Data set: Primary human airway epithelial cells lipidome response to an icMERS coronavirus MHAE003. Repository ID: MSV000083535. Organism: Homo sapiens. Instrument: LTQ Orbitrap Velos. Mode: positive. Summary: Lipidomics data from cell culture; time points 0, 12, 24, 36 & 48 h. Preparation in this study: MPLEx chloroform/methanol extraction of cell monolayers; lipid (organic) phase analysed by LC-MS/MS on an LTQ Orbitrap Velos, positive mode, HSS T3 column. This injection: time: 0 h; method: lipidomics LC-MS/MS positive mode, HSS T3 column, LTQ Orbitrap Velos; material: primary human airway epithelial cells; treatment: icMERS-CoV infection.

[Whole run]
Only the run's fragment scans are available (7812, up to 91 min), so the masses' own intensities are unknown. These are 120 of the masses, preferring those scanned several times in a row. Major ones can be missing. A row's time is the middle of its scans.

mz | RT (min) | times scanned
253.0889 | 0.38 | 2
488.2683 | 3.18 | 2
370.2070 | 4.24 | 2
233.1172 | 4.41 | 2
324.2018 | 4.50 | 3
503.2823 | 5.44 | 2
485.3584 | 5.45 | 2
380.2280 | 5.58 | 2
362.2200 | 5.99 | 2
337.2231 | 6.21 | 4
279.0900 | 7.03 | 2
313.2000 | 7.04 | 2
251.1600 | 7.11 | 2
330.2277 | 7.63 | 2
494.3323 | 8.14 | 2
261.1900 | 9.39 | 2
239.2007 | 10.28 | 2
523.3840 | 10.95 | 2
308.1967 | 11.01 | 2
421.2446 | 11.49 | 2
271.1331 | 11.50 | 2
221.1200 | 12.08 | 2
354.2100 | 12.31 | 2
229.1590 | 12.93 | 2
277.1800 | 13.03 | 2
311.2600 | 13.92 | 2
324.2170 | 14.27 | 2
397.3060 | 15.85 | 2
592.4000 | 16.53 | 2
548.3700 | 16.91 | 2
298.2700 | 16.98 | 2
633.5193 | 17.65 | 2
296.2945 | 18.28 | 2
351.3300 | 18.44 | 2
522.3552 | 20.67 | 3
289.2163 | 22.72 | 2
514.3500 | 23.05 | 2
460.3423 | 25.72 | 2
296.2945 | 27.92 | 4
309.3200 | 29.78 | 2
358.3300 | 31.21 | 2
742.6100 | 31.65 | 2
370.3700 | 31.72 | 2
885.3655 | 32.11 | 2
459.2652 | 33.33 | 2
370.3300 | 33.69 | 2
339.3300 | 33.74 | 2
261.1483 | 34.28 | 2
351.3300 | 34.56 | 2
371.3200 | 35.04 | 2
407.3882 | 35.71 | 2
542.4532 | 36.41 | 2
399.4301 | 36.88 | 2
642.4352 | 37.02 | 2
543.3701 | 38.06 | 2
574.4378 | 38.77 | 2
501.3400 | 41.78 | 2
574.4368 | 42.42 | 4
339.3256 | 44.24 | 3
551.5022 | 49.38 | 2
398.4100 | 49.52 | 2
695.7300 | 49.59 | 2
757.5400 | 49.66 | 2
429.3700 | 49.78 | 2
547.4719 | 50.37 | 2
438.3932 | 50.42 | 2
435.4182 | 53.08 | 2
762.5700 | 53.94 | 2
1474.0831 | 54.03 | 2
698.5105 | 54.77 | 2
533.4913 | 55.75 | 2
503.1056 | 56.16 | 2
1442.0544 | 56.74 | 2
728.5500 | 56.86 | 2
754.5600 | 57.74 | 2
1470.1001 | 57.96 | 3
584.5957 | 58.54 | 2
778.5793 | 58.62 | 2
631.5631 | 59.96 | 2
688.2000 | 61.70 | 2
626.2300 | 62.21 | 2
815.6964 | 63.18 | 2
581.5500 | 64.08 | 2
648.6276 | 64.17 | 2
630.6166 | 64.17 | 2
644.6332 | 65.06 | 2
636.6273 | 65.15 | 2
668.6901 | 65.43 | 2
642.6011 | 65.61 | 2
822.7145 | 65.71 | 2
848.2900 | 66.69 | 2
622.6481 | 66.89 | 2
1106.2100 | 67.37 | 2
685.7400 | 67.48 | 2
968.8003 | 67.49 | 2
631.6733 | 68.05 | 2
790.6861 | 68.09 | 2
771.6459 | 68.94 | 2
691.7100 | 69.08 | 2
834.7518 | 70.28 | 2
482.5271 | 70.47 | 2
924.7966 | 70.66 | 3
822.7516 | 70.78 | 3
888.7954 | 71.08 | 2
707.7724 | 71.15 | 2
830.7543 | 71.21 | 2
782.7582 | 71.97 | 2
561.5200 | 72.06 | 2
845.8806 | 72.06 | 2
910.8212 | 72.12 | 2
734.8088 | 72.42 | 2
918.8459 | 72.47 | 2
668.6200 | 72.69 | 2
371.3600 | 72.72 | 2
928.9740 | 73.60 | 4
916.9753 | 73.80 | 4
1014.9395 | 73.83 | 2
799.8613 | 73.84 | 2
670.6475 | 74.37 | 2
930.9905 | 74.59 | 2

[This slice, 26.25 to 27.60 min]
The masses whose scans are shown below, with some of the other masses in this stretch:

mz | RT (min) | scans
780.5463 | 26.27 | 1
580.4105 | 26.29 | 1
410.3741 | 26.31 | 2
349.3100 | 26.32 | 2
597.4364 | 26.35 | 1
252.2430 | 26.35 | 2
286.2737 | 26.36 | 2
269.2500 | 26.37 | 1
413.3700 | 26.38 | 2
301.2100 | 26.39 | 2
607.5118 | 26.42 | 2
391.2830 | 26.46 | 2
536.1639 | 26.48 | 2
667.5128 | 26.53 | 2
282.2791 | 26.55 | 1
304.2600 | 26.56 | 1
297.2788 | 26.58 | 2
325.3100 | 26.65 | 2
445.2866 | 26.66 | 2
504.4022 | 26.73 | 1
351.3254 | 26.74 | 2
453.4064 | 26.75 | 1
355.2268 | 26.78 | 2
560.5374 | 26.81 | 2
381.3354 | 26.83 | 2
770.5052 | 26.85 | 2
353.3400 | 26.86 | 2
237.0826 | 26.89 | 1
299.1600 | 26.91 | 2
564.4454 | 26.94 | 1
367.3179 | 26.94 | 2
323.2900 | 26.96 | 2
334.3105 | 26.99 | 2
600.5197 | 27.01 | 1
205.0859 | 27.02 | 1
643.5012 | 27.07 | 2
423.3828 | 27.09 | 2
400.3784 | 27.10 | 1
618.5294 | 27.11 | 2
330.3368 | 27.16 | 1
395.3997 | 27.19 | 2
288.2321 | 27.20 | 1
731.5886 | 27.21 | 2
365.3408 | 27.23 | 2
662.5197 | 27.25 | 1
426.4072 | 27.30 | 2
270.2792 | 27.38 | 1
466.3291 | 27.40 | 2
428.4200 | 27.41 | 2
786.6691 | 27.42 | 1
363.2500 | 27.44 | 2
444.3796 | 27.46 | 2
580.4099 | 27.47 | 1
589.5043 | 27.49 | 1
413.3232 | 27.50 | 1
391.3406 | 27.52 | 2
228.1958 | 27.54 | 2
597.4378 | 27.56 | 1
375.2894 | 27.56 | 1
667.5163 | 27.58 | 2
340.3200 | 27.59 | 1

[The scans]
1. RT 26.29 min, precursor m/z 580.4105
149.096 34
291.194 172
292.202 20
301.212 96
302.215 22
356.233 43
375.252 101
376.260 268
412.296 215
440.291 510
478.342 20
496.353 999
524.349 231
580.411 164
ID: Best ion formula, uncertain: C35H54N3O4+. (p = 0.61).
Peak formulas, by exact mass:
  580.411 = C35H54N3O4+ (precursor)
  524.349 = C31H46N3O4+ loss of C4H8
  496.353 = C30H46N3O3+ loss of C5H8O
  440.291 = C26H38N3O3+
  412.296 = C25H38N3O2+
  376.260 = C21H34N3O3+
  375.252 = C23H35O4+
  356.233 = C21H30N3O2+
  301.212 = C15H29N2O4+
  291.194 = C18H27O3+

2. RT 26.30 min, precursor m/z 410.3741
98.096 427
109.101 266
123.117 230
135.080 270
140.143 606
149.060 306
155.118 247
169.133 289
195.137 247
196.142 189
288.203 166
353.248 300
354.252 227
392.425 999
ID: Low-mass fragments fit 140.143 C9H18N+, 123.117 C9H15+, 109.101 C8H13+, 98.096 C6H12N+. No formula scored well. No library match.

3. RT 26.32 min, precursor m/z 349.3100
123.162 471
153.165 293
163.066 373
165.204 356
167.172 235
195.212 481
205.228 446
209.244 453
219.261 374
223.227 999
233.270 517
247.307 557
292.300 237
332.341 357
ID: Ion formula C23H41O2+; adduct and structure open. This scan alone may not settle the call. Some main peaks are unassigned, so the spectrum may be mixed.

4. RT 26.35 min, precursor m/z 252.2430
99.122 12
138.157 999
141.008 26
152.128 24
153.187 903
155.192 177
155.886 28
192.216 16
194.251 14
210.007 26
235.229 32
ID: Ion formula C15H30N3+; adduct and structure open. This scan alone may not settle the call. Some main peaks are unassigned, so the spectrum may be mixed.

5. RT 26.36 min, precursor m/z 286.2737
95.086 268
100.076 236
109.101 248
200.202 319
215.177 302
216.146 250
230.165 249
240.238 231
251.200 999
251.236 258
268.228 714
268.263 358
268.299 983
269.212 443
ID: Likely formula C17H35NO2 ([M+H]+, ion C17H36NO2+).

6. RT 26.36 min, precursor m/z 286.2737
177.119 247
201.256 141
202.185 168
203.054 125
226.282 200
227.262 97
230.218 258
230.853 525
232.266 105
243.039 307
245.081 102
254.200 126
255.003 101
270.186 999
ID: Best ion formula, uncertain: C17H36NO2+. Some main peaks are unassigned, so the spectrum may be mixed.

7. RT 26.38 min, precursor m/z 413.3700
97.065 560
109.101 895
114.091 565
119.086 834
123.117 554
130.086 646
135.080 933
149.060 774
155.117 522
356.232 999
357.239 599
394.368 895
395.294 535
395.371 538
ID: Low-mass fragments fit 123.117 C9H15+, 119.086 C9H11+, 109.101 C8H13+. No formula scored well. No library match.

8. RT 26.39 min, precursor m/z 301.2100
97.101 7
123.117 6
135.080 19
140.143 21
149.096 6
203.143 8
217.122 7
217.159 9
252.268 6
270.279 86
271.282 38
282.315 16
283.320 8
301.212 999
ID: Low-mass fragments fit 123.117 C9H15+, 97.101 C7H13+. No formula scored well. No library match.

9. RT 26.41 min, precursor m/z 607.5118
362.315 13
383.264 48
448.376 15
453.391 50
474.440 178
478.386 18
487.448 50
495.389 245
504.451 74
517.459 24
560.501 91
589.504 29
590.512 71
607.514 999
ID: Likely inorganic or metal-containing ion. This scan alone may not settle the call. (p = 0.67)

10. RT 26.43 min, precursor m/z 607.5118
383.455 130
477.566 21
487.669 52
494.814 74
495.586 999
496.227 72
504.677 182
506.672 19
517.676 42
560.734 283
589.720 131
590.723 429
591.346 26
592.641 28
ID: Likely inorganic or metal-containing ion. This scan alone may not settle the call. (p = 0.66)

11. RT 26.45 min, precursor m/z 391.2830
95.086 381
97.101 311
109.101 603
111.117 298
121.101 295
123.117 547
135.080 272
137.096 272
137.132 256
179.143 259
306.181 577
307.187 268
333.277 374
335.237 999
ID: Likely formula C24H38O4 ([M+H]+, ion C24H39O4+). (p = 0.86).
Peak formulas, by exact mass:
  333.277 = C22H37O2+ loss of C2H2O2
  306.181 = C18H26O4+•
  179.143 = C12H19O+
  137.132 = C10H17+
  137.096 = C9H13O+
  135.080 = C9H11O+
  123.117 = C9H15+
  121.101 = C9H13+
  111.117 = C8H15+
  109.101 = C8H13+
  97.101 = C7H13+
  95.086 = C7H11+

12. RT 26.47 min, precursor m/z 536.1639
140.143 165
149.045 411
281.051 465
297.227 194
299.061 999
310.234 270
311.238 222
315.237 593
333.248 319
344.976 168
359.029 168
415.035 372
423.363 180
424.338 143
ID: Low-mass fragments fit 140.143 C9H18N+. No formula scored well. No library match.

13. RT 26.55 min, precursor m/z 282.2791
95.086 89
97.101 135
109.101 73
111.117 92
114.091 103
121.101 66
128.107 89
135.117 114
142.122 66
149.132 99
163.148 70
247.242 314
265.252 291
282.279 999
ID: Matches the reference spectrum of FA 18:1 amide: C18H35NO, ion [M+H]+. Class: fatty acid amide.
Peak formulas, by exact mass:
  282.279 = C18H36NO+ (precursor)
  265.252 = C18H33O+ loss of NH3
  247.242 = C18H31+ loss of H2O + NH3
  149.132 = C11H17+
  142.122 = C8H16NO+
  135.117 = C10H15+
  128.107 = C7H14NO+
  121.101 = C9H13+
  114.091 = C6H12NO+
  111.117 = C8H15+
  109.101 = C8H13+
  97.101 = C7H13+
  95.086 = C7H11+

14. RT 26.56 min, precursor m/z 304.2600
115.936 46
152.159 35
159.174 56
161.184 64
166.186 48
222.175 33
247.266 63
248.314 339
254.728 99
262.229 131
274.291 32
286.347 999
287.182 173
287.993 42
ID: Appears at about the same time as scan 13, and the two masses fit one molecule, C18H35NO, as [M+H]+ there and [M+Na]+ here. The ion is then C18H35NNaO+.

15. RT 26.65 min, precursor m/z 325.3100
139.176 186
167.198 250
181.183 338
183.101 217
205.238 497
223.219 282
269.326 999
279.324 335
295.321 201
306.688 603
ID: Ion formula C21H41O2+; adduct and structure open. This scan alone may not settle the call. Some main peaks are unassigned, so the spectrum may be mixed.

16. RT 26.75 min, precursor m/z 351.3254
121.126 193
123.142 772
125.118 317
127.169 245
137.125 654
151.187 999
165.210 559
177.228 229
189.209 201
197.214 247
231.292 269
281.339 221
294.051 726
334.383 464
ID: Ion formula C23H43O2+; adduct and structure open. This scan alone may not settle the call. Some main peaks are unassigned, so the spectrum may be mixed.

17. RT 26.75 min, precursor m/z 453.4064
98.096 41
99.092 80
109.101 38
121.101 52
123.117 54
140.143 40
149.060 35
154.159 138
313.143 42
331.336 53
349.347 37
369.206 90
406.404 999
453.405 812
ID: Low-mass fragments fit 154.159 C10H20N+, 123.117 C9H15+, 121.101 C9H13+, 99.092 C5H11N2+. No formula scored well. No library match.

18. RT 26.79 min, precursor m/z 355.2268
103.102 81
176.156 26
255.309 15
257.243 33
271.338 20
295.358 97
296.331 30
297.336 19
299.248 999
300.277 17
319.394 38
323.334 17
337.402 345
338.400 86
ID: Best ion formula, uncertain: C23H31O3+. This scan alone may not settle the call. Some main peaks are unassigned, so the spectrum may be mixed.

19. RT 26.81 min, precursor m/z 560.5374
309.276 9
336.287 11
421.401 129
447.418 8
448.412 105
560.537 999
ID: Candidate ion formulas, none certain: C37H70NO2+ 0.72. Assuming C37H70NO2+: assigned product ions: 448.412 C29H54NO2+, 447.418 C30H55O2+, 421.401 C28H53O2+. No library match.

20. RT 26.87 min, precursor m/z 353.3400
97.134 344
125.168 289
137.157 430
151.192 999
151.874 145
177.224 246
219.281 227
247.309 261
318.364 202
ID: Ion formula C23H45O2+; adduct and structure open. This scan alone may not settle the call. Some main peaks are unassigned, so the spectrum may be mixed.

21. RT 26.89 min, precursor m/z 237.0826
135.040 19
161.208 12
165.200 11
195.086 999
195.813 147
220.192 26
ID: Likely inorganic or metal-containing ion. This scan alone may not settle the call. (p = 0.91)

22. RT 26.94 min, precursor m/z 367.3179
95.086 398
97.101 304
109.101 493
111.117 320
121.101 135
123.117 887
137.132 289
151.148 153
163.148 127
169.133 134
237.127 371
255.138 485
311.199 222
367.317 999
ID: Low-mass fragments fit 163.148 C12H19+, 151.148 C11H19+, 137.132 C10H17+, 123.117 C9H15+, 121.101 C9H13+, 111.117 C8H15+, 109.101 C8H13+, 97.101 C7H13+, 95.086 C7H11+. No formula scored well. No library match.

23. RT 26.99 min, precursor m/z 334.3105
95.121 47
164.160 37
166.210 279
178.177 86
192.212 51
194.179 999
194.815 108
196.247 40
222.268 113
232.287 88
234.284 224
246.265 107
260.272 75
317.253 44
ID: Ion formula C22H40NO+; adduct and structure open. This scan alone may not settle the call. Some main peaks are unassigned, so the spectrum may be mixed.

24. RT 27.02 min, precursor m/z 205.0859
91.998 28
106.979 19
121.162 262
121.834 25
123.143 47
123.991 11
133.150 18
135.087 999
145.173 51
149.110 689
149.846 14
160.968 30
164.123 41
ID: Best ion formula, uncertain: C12H13O3+. This scan alone may not settle the call. Some main peaks are unassigned, so the spectrum may be mixed.

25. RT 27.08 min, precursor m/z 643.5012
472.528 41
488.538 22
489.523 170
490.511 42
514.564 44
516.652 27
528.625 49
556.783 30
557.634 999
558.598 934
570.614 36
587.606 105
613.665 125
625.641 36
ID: Likely inorganic or metal-containing ion. This scan alone may not settle the call. (p = 0.67)

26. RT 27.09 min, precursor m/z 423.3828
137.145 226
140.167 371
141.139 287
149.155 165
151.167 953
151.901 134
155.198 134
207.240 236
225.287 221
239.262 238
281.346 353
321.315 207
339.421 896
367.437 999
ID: Ion formula C27H51O3+; adduct and structure open. This scan alone may not settle the call. Some main peaks are unassigned, so the spectrum may be mixed.

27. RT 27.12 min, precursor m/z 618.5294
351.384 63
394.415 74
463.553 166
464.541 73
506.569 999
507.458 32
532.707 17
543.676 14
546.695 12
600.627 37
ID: Likely inorganic or metal-containing ion. (p = 0.80)

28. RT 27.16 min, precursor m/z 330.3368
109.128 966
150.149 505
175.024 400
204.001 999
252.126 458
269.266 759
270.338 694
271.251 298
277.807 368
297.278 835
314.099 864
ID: Best ion formula, uncertain: C20H44NO2+. Some main peaks are unassigned, so the spectrum may be mixed.

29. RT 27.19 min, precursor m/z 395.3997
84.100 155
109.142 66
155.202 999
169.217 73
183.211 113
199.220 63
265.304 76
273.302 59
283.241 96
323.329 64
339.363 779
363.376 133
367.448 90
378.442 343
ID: Best ion formula, uncertain: C25H51N2O+. This scan alone may not settle the call.

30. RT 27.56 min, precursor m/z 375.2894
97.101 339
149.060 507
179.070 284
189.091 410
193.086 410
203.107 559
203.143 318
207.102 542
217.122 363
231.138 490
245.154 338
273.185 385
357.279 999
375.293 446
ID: Ion formula C24H39O3+; adduct and structure open. (p = 1.00).
Peak formulas, by exact mass:
  375.293 = C24H39O3+ (precursor)
  357.279 = C24H37O2+ loss of H2O
  273.185 = C18H25O2+
  245.154 = C16H21O2+
  231.138 = C15H19O2+
  217.122 = C14H17O2+
  207.102 = C12H15O3+
  203.143 = C14H19O+
  203.107 = C13H15O2+
  193.086 = C11H13O3+
  189.091 = C12H13O2+
  179.070 = C10H11O3+
  149.060 = C9H9O2+
  97.101 = C7H13+

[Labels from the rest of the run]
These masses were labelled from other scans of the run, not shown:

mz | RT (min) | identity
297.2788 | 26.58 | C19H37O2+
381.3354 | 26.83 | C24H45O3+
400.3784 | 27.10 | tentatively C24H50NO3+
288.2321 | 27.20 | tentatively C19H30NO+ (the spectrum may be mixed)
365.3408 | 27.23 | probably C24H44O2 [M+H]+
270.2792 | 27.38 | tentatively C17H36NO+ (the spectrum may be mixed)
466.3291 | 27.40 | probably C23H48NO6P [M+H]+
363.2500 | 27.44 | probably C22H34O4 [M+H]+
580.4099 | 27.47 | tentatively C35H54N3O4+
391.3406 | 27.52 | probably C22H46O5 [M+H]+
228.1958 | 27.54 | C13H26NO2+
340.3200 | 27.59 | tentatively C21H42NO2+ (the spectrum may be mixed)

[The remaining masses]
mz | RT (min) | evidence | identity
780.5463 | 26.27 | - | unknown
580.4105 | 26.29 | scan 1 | tentatively C35H54N3O4+
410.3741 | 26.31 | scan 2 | unknown
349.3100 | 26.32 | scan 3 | probably C23H41O2+ (the spectrum may be mixed)
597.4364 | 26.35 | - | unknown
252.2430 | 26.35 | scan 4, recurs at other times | probably C15H30N3+ (the spectrum may be mixed) (perhaps background, or a peak's tail)
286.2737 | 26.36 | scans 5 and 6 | probably C17H35NO2 [M+H]+
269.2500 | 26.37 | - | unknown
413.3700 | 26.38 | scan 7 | unknown
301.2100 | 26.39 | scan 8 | unknown
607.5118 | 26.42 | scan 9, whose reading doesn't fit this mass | unknown
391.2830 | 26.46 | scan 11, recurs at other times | probably C24H38O4 [M+H]+ (perhaps background, or a peak's tail)
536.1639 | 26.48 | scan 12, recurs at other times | unknown (perhaps background, or a peak's tail)
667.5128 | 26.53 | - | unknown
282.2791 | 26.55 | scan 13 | putatively FA 18:1 amide, C18H35NO [M+H]+, usually a lab contaminant
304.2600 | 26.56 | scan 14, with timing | probably [M+Na]+ of the molecule that gives 282.2791 (putatively FA 18:1 amide), usually a lab contaminant
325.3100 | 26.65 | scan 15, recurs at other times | probably C21H41O2+ (the spectrum may be mixed) (perhaps background, or a peak's tail)
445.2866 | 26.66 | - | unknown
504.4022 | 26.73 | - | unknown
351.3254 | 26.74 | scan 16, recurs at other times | probably C23H43O2+ (the spectrum may be mixed) (perhaps background, or a peak's tail)
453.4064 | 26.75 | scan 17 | unknown
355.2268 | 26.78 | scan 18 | tentatively C23H31O3+ (the spectrum may be mixed)
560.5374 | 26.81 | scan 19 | unknown
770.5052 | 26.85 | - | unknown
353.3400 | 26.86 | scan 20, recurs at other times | probably C23H45O2+ (the spectrum may be mixed) (perhaps background, or a peak's tail)
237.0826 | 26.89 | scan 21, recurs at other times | probably an inorganic or metal-containing ion (perhaps background, or a peak's tail)
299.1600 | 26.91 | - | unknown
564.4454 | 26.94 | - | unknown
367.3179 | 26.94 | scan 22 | unknown
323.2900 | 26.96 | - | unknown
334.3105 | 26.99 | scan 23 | probably C22H40NO+ (the spectrum may be mixed)
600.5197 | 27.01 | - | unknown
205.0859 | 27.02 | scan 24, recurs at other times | tentatively C12H13O3+ (the spectrum may be mixed) (perhaps background, or a peak's tail)
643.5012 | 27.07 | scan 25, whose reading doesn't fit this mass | unknown
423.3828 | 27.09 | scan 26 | probably C27H51O3+ (the spectrum may be mixed)
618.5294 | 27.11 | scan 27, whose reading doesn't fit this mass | unknown
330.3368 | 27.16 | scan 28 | tentatively C20H44NO2+ (the spectrum may be mixed)
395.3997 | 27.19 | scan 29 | tentatively C25H51N2O+
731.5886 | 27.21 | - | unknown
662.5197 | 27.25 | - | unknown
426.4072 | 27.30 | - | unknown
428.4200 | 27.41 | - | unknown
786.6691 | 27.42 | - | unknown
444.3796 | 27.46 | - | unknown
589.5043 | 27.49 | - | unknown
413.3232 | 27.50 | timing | probably [M+Na]+ of the molecule that gives 391.3406 (C22H46O5)
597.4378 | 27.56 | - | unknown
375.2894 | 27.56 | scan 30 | C24H39O3+
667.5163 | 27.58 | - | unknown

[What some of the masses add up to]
- At 26.55 min, 2 masses probably come from one molecule, putatively FA 18:1 amide (C18H35NO), usually a lab contaminant: 282.2791 [M+H]+ and 304.2600 [M+Na]+.
- At 27.52 min, 2 masses probably come from one molecule, C22H46O5: 391.3406 [M+H]+ and 413.3232 [M+Na]+.